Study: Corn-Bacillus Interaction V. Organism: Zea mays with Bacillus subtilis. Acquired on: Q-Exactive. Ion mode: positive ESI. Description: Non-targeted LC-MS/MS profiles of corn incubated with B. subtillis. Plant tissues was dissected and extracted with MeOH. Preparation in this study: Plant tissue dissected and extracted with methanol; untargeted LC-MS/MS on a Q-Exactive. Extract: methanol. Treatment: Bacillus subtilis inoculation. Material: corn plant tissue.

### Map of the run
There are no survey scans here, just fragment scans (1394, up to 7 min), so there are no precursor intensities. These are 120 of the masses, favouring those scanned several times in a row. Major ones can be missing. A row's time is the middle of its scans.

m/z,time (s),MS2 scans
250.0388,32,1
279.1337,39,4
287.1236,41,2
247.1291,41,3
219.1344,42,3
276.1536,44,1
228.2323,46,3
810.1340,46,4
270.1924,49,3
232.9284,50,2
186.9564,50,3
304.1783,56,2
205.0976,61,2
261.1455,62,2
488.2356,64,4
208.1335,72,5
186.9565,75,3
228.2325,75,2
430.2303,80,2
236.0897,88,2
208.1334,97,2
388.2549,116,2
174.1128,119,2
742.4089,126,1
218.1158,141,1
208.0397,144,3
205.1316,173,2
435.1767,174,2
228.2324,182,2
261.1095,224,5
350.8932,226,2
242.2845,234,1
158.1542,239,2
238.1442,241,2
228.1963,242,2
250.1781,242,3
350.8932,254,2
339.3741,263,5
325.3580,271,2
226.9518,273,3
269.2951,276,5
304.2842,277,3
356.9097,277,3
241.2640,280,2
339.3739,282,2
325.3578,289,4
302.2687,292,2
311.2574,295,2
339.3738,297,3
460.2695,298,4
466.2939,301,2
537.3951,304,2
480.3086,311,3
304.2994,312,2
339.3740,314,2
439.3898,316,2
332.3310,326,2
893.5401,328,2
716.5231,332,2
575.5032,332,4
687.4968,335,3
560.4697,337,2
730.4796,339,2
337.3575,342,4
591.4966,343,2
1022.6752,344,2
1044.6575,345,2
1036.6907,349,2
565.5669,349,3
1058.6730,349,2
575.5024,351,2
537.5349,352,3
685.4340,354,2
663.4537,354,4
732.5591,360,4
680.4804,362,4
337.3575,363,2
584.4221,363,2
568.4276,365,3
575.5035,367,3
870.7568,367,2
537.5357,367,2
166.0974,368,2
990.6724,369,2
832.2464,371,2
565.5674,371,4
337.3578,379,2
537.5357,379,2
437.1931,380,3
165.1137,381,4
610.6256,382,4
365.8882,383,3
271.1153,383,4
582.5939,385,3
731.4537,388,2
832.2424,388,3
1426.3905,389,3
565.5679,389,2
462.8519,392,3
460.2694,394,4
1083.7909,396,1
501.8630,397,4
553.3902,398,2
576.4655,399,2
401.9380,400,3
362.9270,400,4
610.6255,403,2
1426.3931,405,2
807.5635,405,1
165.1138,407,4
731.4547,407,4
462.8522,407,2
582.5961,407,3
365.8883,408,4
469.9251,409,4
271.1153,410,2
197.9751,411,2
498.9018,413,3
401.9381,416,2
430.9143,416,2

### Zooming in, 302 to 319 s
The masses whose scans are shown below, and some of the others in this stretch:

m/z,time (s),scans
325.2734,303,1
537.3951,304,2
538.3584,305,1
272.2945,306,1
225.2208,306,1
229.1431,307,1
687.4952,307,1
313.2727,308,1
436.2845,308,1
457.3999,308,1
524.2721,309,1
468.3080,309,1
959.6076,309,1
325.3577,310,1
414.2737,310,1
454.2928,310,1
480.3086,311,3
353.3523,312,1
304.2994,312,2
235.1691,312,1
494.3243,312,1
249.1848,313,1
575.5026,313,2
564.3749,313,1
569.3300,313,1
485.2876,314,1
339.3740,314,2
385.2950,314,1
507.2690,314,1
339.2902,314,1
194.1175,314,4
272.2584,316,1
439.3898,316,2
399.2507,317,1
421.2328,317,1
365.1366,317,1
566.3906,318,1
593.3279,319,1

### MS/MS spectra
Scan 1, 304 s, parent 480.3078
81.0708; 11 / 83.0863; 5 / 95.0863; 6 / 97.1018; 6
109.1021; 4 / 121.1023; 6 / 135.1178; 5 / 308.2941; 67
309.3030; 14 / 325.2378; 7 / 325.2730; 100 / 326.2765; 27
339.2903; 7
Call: Ion C23H47NO7P+, likely [M+H]+ of C23H46NO7P; structure open. Estimated probability 0.94.
Possible structures for C23H46NO7P [M+H]+ (probability): 0.11 CCCCCCCC=CCCCCCCCC(=O)OCC(O)COP(=O)(O)OCCNC (in silico) | 0.09 GP-NAE 18:1, CCCCCCCCC=CCCCCCCCC(=O)NCCOP(=O)(O)OCC(O)CO | 0.80 none of these
Peaks: 339.2903 C21H39O3+ | 325.2730 C20H37O3+ | 325.2378 C19H33O4+ | 308.2941 C20H38NO+ | 135.1178 C10H15+ | 109.1021 C8H13+ | 97.1018 C7H13+ | 95.0863 C7H11+ | 83.0863 C6H11+ | 81.0708 C6H9+

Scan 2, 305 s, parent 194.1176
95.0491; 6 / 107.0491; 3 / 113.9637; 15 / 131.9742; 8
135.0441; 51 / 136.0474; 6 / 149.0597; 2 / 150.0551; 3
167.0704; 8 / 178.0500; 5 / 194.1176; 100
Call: Tentative composition C11H16NO2+. Estimated probability 0.79.
Peaks: 194.1176 C11H16NO2+ precursor | 150.0551 C8H8NO2+ (loss of C3H8) | 149.0597 C9H9O2+ (loss of C2H7N) | 135.0441 C8H7O2+ (loss of C3H9N) | 107.0491 C7H7O+ (loss of C4H9NO) | 95.0491 C6H7O+ (loss of C5H9NO)

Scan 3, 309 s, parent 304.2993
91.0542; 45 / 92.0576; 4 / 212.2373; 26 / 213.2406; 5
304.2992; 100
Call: Tentatively Benzododecinium, CCCCCCCCCCCC[N+](C)(C)Cc1ccccc1 or a related isomer (C21H38N, [M]+). Estimated probability 0.67.
Peaks: 304.2992 C21H38N+ precursor | 212.2373 C14H30N+ (loss of C7H8) | 91.0542 C7H7+

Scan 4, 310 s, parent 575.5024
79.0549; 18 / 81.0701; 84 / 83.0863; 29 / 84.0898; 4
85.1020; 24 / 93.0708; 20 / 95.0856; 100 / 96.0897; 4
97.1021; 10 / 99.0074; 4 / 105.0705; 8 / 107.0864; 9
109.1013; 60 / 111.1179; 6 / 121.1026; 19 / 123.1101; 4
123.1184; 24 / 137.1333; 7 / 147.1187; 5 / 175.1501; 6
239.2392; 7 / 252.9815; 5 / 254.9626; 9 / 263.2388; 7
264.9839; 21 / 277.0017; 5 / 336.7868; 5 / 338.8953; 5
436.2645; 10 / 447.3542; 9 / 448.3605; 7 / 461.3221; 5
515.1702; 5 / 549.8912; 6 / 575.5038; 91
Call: Candidate ion formulas, none certain: C37H67O4+, score 0.59. The first would be C37H66O4 as [M+H]+. Under C37H67O4+: peaks explained: 137.1333 C10H17+, 111.1179 C8H15+, 109.1013 C8H13+, 107.0864 C8H11+, 105.0705 C8H9+, 97.1021 C7H13+, 95.0856 C7H11+, 93.0708 C7H9+, 85.1020 C6H13+, 83.0863 C6H11+, 81.0701 C6H9+, 79.0549 C6H7+.

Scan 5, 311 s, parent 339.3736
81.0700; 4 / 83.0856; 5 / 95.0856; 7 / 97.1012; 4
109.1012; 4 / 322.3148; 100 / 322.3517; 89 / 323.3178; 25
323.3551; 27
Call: Ion formula C22H47N2+; adduct and structure open. A better scan would help confirm this.

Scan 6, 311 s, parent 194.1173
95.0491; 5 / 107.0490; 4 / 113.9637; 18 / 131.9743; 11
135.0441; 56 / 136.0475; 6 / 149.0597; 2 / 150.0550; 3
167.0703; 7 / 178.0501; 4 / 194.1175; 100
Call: Tentative composition C11H16NO2+. Estimated probability 0.79.
Peaks: 194.1175 C11H16NO2+ precursor | 150.0550 C8H8NO2+ (loss of C3H8) | 135.0441 C8H7O2+ (loss of C3H9N) | 107.0490 C7H7O+ (loss of C4H9NO) | 95.0491 C6H7O+ (loss of C5H9NO)

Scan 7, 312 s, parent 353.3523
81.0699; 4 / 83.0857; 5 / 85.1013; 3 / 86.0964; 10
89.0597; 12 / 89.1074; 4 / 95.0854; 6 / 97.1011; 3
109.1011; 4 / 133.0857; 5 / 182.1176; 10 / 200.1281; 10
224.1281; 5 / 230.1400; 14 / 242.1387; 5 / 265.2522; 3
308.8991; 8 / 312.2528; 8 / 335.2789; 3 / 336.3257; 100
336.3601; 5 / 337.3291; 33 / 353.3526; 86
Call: Ion C22H45N2O+, likely [M+H]+ of C22H44N2O; structure open. Estimated probability 0.96.
Peaks: 353.3526 C22H45N2O+ precursor | 336.3257 C22H42NO+ (loss of NH3) | 109.1011 C8H13+ | 95.0854 C7H11+ | 86.0964 C5H12N+ | 83.0857 C6H11+

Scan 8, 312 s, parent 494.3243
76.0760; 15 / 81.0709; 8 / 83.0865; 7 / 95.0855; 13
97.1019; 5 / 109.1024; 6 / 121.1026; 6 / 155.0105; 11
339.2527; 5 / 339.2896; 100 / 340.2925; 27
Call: Ion C24H49NO7P+, likely [M+H]+ of C24H48NO7P; structure open. Estimated probability 0.95.
Possible structures for C24H48NO7P [M+H]+ (probability): 0.14 CCCCCCCCC=CCCCCCCCC(=O)OCC(O)COP(=O)(O)OCCNC (in silico) | 0.08 CCCCCCCCC=CCCCCCCCC(=O)OC(CO)COP(=O)(O)OCCNC (in silico) | 0.78 none of these
Peaks: 339.2896 C21H39O3+ | 339.2527 C20H35O4+ | 155.0105 C3H8O5P+ | 97.1019 C7H13+ | 95.0855 C7H11+ | 83.0865 C6H11+ | 81.0709 C6H9+ | 76.0760 C3H10NO+

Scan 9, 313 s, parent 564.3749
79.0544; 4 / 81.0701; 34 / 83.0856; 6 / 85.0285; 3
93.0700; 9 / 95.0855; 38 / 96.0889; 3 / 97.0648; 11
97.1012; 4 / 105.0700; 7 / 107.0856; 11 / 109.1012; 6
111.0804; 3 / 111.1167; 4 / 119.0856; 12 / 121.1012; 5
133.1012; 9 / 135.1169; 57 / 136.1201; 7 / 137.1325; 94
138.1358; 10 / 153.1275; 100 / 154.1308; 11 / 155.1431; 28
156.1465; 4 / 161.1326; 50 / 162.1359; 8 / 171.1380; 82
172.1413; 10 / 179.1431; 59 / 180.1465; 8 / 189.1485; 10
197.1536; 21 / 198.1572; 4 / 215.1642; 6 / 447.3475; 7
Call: Ion C28H54NO10+, likely [M+NH4]+ of C28H50O10; structure open. Estimated probability 0.99.
Peaks: 215.1642 C12H23O3+ | 197.1536 C12H21O2+ | 189.1485 C10H21O3+ | 179.1431 C12H19O+ | 171.1380 C10H19O2+ | 161.1326 C12H17+ | 155.1431 C10H19O+ | 153.1275 C10H17O+ | 137.1325 C10H17+ | 135.1169 C10H15+ | 133.1012 C10H13+ | 121.1012 C9H13+ | 119.0856 C9H11+ | 111.1167 C8H15+ | 109.1012 C8H13+ | 107.0856 C8H11+ | 105.0700 C8H9+ | 97.0648 C6H9O+ | 95.0855 C7H11+ | 93.0700 C7H9+ | 83.0856 C6H11+ | 81.0701 C6H9+ | 79.0544 C6H7+

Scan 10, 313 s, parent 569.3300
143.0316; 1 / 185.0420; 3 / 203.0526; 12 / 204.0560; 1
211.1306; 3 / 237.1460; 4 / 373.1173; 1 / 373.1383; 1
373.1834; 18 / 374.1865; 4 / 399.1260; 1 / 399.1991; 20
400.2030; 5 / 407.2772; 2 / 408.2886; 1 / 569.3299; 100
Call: Elutes with scan 9, and the two masses fit one molecule, C28H50O10, as [M+NH4]+ there and [M+Na]+ here. So this ion is probably C28H50NaO10+.
Peaks: 569.3299 C28H50NaO10+ precursor | 407.2772 C22H40NaO5+ | 399.1991 C18H32NaO8+ | 373.1834 C16H30NaO8+ | 237.1460 C12H22NaO3+ | 211.1306 C10H20NaO3+ | 203.0526 C6H12NaO6+ | 185.0420 C6H10NaO5+ | 143.0316 C4H8NaO4+

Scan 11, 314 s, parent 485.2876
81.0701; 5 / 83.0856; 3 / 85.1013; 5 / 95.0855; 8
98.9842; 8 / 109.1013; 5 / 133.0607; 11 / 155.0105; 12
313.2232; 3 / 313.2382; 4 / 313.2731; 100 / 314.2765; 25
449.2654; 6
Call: Tentative: LPG 16:0 (C22H45O9P, [M+H]+).
Peaks: 449.2654 C22H42O7P+ (loss of 2 H2O) | 313.2731 C19H37O3+ | 155.0105 C3H8O5P+ | 109.1013 C8H13+

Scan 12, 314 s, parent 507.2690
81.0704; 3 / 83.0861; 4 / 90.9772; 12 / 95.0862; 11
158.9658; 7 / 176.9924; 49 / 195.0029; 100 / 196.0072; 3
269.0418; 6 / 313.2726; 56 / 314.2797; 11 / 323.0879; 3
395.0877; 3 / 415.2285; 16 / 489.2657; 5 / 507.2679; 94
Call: Appears at about the same time as scan 11, and the two masses fit one molecule, C22H45O9P, as [M+H]+ there and [M+Na]+ here. Lipid LPG 16:0 (C22H45O9P, [M+Na]+); chains and positions are not fixed. Estimated probability 0.91.
Peaks: 507.2679 C22H45NaO9P+ precursor | 313.2726 C19H37O3+ | 195.0029 C3H9NaO6P+ | 176.9924 C3H7NaO5P+ | 95.0862 C7H11+

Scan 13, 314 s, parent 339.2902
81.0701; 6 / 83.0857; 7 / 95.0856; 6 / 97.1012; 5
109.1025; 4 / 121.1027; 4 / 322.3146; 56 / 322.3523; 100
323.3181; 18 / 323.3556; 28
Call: Ion formula C21H39O3+; adduct and structure open. A better scan would help confirm this. Some main peaks are unassigned, so the spectrum may be mixed.

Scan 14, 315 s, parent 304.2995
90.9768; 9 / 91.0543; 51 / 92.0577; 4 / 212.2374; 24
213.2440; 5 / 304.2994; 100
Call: Benzododecinium, CCCCCCCCCCCC[N+](C)(C)Cc1ccccc1 or a close isomer (C21H38N, [M]+). Estimated probability 0.92.
Peaks: 304.2994 C21H38N+ precursor | 212.2374 C14H30N+ (loss of C7H8) | 91.0543 C7H7+

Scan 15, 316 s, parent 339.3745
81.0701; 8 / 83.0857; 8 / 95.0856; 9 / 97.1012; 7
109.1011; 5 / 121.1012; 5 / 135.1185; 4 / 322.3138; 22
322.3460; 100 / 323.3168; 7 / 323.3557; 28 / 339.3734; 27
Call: Ion C22H47N2+, likely [M+H]+ of C22H46N2; structure open. Estimated probability 0.93.
Possible structures for C22H46N2 [M+H]+ (probability): 0.46 N'-[(Z)-octadec-9-enyl]butane-1,4-diamine, CCCCCCCCC=CCCCCCCCCNCCCCN | 0.04 CCCCCCCCC=CCCCCCCCCCNCCCN (in silico) | 0.50 none of these
Peaks: 339.3734 C22H47N2+ precursor | 322.3460 C22H44N+ (loss of NH3) | 121.1012 C9H13+ | 109.1011 C8H13+ | 97.1012 C7H13+ | 95.0856 C7H11+ | 83.0857 C6H11+ | 81.0701 C6H9+

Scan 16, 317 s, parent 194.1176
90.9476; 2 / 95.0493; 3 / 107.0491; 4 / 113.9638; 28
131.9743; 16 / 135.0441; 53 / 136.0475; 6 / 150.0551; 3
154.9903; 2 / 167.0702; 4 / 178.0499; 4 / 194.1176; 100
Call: Tentative composition C11H16NO2+. Estimated probability 0.79.
Peaks: 194.1176 C11H16NO2+ precursor | 150.0551 C8H8NO2+ (loss of C3H8) | 135.0441 C8H7O2+ (loss of C3H9N) | 107.0491 C7H7O+ (loss of C4H9NO) | 95.0493 C6H7O+ (loss of C5H9NO)

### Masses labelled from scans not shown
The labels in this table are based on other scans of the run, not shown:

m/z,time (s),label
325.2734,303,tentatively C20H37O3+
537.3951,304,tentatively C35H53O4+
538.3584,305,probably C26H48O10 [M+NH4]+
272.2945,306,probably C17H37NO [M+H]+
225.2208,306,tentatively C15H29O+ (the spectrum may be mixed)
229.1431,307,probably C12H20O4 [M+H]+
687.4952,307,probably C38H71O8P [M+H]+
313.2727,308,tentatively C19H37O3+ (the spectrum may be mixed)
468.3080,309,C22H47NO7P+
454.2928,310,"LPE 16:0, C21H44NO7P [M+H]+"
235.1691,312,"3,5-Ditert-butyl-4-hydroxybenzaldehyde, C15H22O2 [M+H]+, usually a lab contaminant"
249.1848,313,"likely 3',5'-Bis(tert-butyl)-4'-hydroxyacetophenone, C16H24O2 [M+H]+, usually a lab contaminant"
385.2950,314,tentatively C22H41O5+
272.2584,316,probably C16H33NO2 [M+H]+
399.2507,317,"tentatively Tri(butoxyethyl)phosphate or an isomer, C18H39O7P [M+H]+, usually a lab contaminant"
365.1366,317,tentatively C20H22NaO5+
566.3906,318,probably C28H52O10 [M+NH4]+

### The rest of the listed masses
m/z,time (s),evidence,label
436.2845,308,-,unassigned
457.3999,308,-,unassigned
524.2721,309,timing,probably [M+2Na-H]+ of the molecule that gives 480.3086 (C23H46NO7P)
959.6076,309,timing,probably [2M+H]+ of the molecule that gives 480.3086 (C23H46NO7P)
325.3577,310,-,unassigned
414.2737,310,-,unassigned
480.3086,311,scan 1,probably C23H46NO7P [M+H]+
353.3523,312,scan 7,probably C22H44N2O [M+H]+
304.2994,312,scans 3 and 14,"Benzododecinium or an isomer, C21H38N [M]+, usually a lab contaminant"
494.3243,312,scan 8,probably C24H48NO7P [M+H]+
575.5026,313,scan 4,unassigned
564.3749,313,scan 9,probably C28H50O10 [M+NH4]+
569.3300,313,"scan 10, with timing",probably [M+Na]+ of the molecule that gives 564.3749 (C28H50O10)
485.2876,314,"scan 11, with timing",probably [M+H]+ of the molecule that gives 507.2690 (LPG 16:0)
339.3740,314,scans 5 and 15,probably C22H46N2 [M+H]+
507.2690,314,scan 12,"LPG 16:0, C22H45O9P [M+Na]+"
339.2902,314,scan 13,probably C21H39O3+ (the spectrum may be mixed)
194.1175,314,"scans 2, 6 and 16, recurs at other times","tentatively C11H16NO2+ (perhaps background, or a peak's tail)"
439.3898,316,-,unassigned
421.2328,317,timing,"probably [M+Na]+ of the molecule that gives 399.2507 (tentatively Tri(butoxyethyl)phosphate or an isomer), usually a lab contaminant"
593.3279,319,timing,probably [M+2Na-H]+ of the molecule that gives 566.3906 (C28H52O10)

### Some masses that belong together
- At 311 s, 3 masses probably come from one molecule, C23H46NO7P: 480.3086 [M+H]+, 524.2721 [M+2Na-H]+ and 959.6076 [2M+H]+.
- At 313 s, 2 masses probably come from one molecule, C28H50O10: 564.3749 [M+NH4]+ and 569.3300 [M+Na]+.
- At 314 s, 2 masses probably come from one molecule, LPG 16:0 (C22H45O9P): 507.2690 [M+Na]+ and 485.2876 [M+H]+.
- At 317 s, 2 masses probably come from one molecule, tentatively Tri(butoxyethyl)phosphate or an isomer (C18H39O7P), usually a lab contaminant: 399.2507 [M+H]+ and 421.2328 [M+Na]+.
- At 318 s, 2 masses probably come from one molecule, C28H52O10: 566.3906 [M+NH4]+ and 593.3279 [M+2Na-H]+.